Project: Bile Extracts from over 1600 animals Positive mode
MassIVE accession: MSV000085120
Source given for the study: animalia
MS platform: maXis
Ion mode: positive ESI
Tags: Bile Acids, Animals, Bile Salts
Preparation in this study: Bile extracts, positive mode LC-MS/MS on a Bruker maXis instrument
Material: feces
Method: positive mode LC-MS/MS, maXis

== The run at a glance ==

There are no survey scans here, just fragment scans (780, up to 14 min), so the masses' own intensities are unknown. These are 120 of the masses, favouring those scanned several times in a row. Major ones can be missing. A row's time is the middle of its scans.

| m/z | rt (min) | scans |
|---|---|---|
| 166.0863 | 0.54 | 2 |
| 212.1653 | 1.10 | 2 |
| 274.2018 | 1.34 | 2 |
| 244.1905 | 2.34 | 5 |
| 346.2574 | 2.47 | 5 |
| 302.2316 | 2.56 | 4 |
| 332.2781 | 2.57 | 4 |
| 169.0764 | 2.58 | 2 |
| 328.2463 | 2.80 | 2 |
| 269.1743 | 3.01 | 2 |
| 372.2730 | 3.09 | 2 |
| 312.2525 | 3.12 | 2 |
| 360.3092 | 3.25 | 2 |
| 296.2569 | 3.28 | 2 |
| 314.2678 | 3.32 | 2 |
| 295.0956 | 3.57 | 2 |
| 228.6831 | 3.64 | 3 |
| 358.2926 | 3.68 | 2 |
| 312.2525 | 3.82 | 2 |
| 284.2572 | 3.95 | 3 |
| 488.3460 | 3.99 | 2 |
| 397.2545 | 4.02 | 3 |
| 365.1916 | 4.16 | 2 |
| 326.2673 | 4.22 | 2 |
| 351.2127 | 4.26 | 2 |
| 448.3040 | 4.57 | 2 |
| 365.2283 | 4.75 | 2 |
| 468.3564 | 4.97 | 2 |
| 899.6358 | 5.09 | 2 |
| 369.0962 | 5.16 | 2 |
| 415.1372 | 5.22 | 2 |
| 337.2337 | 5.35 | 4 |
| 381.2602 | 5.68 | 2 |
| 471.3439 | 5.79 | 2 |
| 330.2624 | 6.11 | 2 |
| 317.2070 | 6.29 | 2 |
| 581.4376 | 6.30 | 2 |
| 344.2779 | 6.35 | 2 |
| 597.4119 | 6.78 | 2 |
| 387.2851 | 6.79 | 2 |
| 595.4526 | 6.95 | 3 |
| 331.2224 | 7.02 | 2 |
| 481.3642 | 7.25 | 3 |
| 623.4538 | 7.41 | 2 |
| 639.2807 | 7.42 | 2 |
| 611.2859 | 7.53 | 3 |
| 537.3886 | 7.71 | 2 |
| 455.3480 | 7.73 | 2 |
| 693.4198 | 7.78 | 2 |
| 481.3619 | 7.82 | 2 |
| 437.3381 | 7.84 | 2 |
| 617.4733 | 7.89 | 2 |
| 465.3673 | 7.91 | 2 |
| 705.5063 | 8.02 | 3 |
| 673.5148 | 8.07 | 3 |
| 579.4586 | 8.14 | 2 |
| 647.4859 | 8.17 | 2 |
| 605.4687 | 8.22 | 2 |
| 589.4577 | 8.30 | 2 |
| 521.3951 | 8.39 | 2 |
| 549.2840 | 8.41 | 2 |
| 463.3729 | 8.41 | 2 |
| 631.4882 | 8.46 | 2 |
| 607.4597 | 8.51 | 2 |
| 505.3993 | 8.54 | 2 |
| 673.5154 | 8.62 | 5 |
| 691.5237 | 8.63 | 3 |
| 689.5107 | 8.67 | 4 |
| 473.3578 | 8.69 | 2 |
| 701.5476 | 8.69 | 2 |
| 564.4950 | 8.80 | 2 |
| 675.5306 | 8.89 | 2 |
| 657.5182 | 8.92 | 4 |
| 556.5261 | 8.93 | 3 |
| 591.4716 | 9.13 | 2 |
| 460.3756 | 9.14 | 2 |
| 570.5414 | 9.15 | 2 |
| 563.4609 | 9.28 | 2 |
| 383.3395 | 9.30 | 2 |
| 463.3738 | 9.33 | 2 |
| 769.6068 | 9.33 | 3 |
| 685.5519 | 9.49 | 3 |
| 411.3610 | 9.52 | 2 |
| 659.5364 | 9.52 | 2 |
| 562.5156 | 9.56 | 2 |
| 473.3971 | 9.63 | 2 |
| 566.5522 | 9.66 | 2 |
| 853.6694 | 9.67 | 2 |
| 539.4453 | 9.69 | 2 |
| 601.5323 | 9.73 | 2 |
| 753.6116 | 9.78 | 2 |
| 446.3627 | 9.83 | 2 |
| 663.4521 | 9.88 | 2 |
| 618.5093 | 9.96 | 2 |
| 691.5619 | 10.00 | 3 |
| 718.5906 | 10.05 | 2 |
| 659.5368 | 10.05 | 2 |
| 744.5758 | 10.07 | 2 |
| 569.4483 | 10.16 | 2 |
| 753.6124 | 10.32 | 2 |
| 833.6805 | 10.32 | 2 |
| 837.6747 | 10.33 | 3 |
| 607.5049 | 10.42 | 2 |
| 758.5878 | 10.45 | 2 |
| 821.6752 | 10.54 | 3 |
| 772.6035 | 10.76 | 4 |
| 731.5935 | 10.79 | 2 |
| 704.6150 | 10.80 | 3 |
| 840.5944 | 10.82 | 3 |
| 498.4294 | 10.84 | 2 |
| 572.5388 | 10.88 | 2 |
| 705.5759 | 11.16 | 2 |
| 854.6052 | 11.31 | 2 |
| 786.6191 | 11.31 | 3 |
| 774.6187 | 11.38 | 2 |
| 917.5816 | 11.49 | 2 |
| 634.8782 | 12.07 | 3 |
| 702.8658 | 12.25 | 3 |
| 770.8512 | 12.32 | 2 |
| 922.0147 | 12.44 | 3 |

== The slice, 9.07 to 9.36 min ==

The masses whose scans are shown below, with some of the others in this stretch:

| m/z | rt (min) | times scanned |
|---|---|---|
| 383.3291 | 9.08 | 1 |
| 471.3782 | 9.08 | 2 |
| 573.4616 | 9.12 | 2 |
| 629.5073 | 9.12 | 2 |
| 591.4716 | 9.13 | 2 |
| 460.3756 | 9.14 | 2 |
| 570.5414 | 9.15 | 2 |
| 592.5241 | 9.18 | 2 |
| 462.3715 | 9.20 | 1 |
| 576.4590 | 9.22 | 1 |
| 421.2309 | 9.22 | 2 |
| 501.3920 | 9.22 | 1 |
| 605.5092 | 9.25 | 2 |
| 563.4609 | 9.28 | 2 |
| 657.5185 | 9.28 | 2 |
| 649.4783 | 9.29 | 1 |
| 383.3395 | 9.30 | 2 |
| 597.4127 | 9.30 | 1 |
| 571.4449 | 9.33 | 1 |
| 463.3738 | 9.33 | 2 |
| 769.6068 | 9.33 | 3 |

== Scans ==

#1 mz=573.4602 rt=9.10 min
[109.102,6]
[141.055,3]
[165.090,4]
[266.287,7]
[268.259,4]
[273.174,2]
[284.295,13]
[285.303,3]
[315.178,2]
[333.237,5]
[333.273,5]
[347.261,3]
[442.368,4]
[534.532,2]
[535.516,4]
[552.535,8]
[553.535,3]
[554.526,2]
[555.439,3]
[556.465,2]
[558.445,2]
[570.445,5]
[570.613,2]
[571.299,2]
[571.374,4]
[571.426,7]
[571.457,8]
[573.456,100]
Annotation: Fragments with one fitting formula: 109.102 C8H13+.

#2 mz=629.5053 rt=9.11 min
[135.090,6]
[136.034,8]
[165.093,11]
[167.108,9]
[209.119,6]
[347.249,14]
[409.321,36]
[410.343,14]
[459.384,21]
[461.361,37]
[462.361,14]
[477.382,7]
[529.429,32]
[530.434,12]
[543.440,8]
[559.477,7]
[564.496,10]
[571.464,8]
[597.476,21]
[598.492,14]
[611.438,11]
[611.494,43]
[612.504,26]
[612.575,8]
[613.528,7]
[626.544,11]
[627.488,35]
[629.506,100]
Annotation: Formula candidates: C35H69N2O7+ 0.81; C42H65N2O2+ 0.17. The first would be C35H68N2O7 as [M+H]+. If C35H69N2O7+: assigned product ions: 611.494 C35H67N2O6+, 571.464 C32H63N2O6+, 529.429 C34H57O4+, 477.382 C26H53O7+, 461.361 C24H49N2O6+, 459.384 C25H51N2O5+, 167.108 C10H15O2+. Mass differences fit H2O to 611.494.

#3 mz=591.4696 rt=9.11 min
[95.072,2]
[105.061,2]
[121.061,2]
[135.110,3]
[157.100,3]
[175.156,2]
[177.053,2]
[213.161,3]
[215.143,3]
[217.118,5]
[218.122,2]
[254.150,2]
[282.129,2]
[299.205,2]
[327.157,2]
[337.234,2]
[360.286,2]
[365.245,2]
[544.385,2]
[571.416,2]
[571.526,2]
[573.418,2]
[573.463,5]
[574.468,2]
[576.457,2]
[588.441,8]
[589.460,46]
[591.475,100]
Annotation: Best ion formula, uncertain: C35H68KO4+. Another ion of the same compound would help confirm this.

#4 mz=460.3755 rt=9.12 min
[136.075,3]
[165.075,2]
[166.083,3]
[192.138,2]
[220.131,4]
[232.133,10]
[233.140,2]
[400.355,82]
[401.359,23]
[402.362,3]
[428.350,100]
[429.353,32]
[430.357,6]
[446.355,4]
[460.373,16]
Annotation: Mass differences fit CH4O to 428.350, C2H4O2 to 400.355.

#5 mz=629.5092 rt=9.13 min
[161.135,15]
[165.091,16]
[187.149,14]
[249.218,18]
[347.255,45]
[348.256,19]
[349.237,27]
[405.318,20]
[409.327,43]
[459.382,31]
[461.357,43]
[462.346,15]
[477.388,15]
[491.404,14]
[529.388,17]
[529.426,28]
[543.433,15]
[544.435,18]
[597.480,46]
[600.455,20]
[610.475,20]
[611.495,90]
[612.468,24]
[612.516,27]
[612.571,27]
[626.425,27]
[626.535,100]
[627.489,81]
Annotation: Unknown.

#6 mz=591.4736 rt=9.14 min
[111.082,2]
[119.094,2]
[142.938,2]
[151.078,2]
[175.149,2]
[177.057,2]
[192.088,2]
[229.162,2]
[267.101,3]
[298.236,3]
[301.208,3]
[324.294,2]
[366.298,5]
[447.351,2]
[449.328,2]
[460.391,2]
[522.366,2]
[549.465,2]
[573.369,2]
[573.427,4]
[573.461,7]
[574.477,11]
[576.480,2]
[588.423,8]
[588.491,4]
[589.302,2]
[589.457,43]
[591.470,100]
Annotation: Best ion formula, uncertain: C35H68KO4+. Another ion of the same compound would help confirm this.

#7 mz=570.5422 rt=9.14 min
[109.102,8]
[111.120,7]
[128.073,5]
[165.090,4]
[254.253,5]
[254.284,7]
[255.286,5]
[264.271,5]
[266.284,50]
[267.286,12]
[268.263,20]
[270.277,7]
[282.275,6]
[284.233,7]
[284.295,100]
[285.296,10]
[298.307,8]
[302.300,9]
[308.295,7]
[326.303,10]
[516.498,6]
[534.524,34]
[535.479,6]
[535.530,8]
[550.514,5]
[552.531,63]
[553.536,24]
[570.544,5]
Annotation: Tentatively the lipid Cer 35:0;O3 (C35H71NO4, [M+H]+). Confidence 0.50.
Fragment ions:
570.544: C35H72NO4+ (precursor)
552.531: C35H70NO3+ (loss of H2O)
534.524: C35H68NO2+ (loss of 2 H2O)
516.498: C31H66NO4+ (loss of C4H6)
326.303: C20H40NO2+
308.295: C20H38NO+
298.307: C19H40NO+
284.295: C18H38NO+
270.277: C17H36NO+
268.263: C17H34NO+
266.284: C18H36N+
264.271: C18H34N+
254.284: C17H36N+
165.090: C10H13O2+
109.102: C8H13+

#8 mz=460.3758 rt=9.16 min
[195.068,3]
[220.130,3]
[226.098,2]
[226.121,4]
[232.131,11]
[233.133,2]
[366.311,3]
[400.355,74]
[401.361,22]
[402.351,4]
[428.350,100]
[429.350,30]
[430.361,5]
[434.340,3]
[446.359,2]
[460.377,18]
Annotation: Formula candidates: C29H50NO3+ 0.72. The first would be C29H49NO3 as [M+H]+. If C29H50NO3+: peaks explained: 428.350 C28H46NO2+, 400.355 C27H46NO+, 232.131 C14H18NO2+. Mass differences fit CH4O to 428.350, C2H4O2 to 400.355.

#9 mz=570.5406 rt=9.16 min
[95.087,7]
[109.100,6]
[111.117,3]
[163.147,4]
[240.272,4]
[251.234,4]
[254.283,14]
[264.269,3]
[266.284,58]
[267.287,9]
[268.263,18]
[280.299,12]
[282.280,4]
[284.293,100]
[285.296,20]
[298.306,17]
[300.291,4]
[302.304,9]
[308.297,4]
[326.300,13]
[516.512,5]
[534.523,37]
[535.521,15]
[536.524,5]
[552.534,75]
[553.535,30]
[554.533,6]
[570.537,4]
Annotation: Tentatively the lipid Cer 35:0;O3 (C35H71NO4, [M+H]+). Confidence 0.52.
Fragment ions:
552.534: C35H70NO3+ (loss of H2O)
534.523: C35H68NO2+ (loss of 2 H2O)
516.512: C35H66NO+ (loss of 3 H2O)
308.297: C20H38NO+
302.304: C18H40NO2+
284.293: C18H38NO+
280.299: C19H38N+
268.263: C17H34NO+
266.284: C18H36N+
254.283: C17H36N+
109.100: C8H13+
95.087: C7H11+

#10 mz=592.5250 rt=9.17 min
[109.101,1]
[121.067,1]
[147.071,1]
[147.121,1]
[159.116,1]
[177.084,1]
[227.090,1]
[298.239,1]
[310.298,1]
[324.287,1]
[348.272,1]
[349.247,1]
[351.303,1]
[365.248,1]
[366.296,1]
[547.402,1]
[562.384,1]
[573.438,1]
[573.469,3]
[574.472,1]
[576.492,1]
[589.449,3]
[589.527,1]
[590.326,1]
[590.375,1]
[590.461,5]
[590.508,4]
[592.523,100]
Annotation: Appears at about the same time as scan 7, and together they fit one molecule, C35H71NO4, as [M+H]+ there and [M+Na]+ here. From this scan alone: The ion is C37H70NO4+. A better scan would help confirm this.

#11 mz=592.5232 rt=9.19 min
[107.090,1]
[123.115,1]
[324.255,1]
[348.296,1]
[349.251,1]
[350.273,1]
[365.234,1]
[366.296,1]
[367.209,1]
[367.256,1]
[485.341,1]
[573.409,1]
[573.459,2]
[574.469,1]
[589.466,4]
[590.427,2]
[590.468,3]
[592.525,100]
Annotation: Comes out with scan 7, and the two masses fit one molecule, C35H71NO4, as [M+H]+ there and [M+Na]+ here. From this scan alone: Best ion formula, uncertain: C37H70NO4+. A better scan would help confirm this.

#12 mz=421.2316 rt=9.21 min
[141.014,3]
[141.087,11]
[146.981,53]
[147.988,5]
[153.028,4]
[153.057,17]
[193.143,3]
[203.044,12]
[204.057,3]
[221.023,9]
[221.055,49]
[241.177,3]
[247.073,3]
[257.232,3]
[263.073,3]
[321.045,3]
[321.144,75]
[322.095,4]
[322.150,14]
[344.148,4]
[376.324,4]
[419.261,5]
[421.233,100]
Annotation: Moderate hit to Tri(butoxyethyl)phosphate, CCCCOCCOP(=O)(OCCOCCCC)OCCOCCCC; C18H39O7P as [M+Na]+. The formula is firmer than the structure.
Fragment ions:
421.233: C18H39NaO7P+ (precursor)
321.144: C12H27NaO6P+
247.073: C8H17NaO5P+
146.981: C2H5NaO4P+

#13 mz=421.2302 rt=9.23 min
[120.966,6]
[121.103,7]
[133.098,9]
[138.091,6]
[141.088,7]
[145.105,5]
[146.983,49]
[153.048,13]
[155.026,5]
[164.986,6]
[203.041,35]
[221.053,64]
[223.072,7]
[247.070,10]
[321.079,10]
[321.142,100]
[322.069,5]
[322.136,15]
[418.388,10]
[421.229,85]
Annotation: Ion C18H39NaO7P+, likely [M+Na]+ of C18H39O7P; structure open. Confidence 0.96. Class: Organic phosphoric acids and derivatives.
Fragment ions:
421.229: C18H39NaO7P+ (precursor)
321.142: C12H27NaO6P+
247.070: C8H17NaO5P+
141.088: C6H14NaO2+
121.103: C9H13+
Candidates for C18H39O7P [M+Na]+, with the chance of each:
Tri(butoxyethyl)phosphate, CCCCOCCOP(=O)(OCCOCCCC)OCCOCCCC: 17%
none of these: 83%

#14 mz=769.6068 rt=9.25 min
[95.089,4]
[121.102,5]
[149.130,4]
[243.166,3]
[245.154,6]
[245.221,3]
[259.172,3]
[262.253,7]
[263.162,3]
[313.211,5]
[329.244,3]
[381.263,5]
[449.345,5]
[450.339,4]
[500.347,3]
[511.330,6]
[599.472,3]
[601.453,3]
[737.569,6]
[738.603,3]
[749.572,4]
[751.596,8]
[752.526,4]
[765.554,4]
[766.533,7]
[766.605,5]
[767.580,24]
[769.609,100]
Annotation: Mass differences fit H2O to 751.596. Fragments with one fitting formula: 121.102 C9H13+.

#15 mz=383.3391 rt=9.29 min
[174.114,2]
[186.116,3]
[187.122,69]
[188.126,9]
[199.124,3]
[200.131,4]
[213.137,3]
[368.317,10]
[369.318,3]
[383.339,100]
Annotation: Best ion formula, uncertain: C26H43N2+. Confidence 0.82.
Fragment ions:
383.339: C26H43N2+ (precursor)
213.137: C14H17N2+
199.124: C13H15N2+
187.122: C12H15N2+

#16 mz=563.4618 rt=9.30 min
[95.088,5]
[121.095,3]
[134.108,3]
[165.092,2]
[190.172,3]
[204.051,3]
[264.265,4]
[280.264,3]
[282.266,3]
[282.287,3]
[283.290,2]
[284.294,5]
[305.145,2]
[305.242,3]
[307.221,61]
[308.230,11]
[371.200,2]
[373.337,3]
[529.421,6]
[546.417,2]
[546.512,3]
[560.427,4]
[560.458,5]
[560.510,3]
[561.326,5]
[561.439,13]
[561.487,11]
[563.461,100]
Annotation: Best ion formula, uncertain: C33H64NaO5+.
Fragment ions:
563.461: C33H64NaO5+ (precursor)
307.221: C17H32NaO3+
305.242: C18H34NaO2+

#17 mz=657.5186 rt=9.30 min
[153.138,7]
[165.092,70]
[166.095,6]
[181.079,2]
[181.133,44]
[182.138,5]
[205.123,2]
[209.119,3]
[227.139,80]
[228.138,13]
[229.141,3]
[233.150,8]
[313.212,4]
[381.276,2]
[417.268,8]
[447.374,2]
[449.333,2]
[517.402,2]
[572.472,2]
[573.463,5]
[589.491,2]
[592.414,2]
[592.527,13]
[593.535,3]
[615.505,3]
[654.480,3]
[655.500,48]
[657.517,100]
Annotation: Formula candidates: C40H69N2O5+ 0.28.

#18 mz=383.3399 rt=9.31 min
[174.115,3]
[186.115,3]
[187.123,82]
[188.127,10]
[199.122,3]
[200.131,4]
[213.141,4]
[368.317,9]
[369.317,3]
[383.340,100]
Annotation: Best ion formula, uncertain: C26H43N2+. Confidence 0.82.
Fragment ions:
383.340: C26H43N2+ (precursor)
187.123: C12H15N2+

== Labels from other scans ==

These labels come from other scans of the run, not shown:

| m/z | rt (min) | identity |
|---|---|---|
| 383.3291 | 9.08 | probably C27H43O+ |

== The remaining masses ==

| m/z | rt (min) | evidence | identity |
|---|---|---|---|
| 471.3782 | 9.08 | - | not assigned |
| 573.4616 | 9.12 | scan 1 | not assigned |
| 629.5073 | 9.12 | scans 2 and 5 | not assigned |
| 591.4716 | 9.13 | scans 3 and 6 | tentatively C35H68KO4+ |
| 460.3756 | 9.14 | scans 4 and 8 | not assigned |
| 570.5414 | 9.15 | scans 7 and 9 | tentatively Cer 35:0;O3, C35H71NO4 [M+H]+ |
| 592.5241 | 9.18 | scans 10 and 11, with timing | probably C37H70NO4+, though it may just be [M+Na]+ of the molecule that gives 570.5414 (tentatively Cer 35:0;O3) |
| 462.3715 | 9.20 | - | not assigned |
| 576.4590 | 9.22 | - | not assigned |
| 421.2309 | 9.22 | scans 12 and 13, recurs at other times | tentatively Tri(butoxyethyl)phosphate or an isomer, C18H39O7P [M+Na]+, usually a lab contaminant (perhaps background, or a peak's tail) |
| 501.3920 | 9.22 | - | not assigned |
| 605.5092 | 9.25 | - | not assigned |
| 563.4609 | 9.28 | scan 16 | tentatively C33H64NaO5+ |
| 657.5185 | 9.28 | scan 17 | not assigned |
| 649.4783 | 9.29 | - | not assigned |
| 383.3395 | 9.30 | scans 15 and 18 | tentatively C26H43N2+ |
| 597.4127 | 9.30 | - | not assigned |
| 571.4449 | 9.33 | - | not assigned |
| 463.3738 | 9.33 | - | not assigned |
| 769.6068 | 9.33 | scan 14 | not assigned |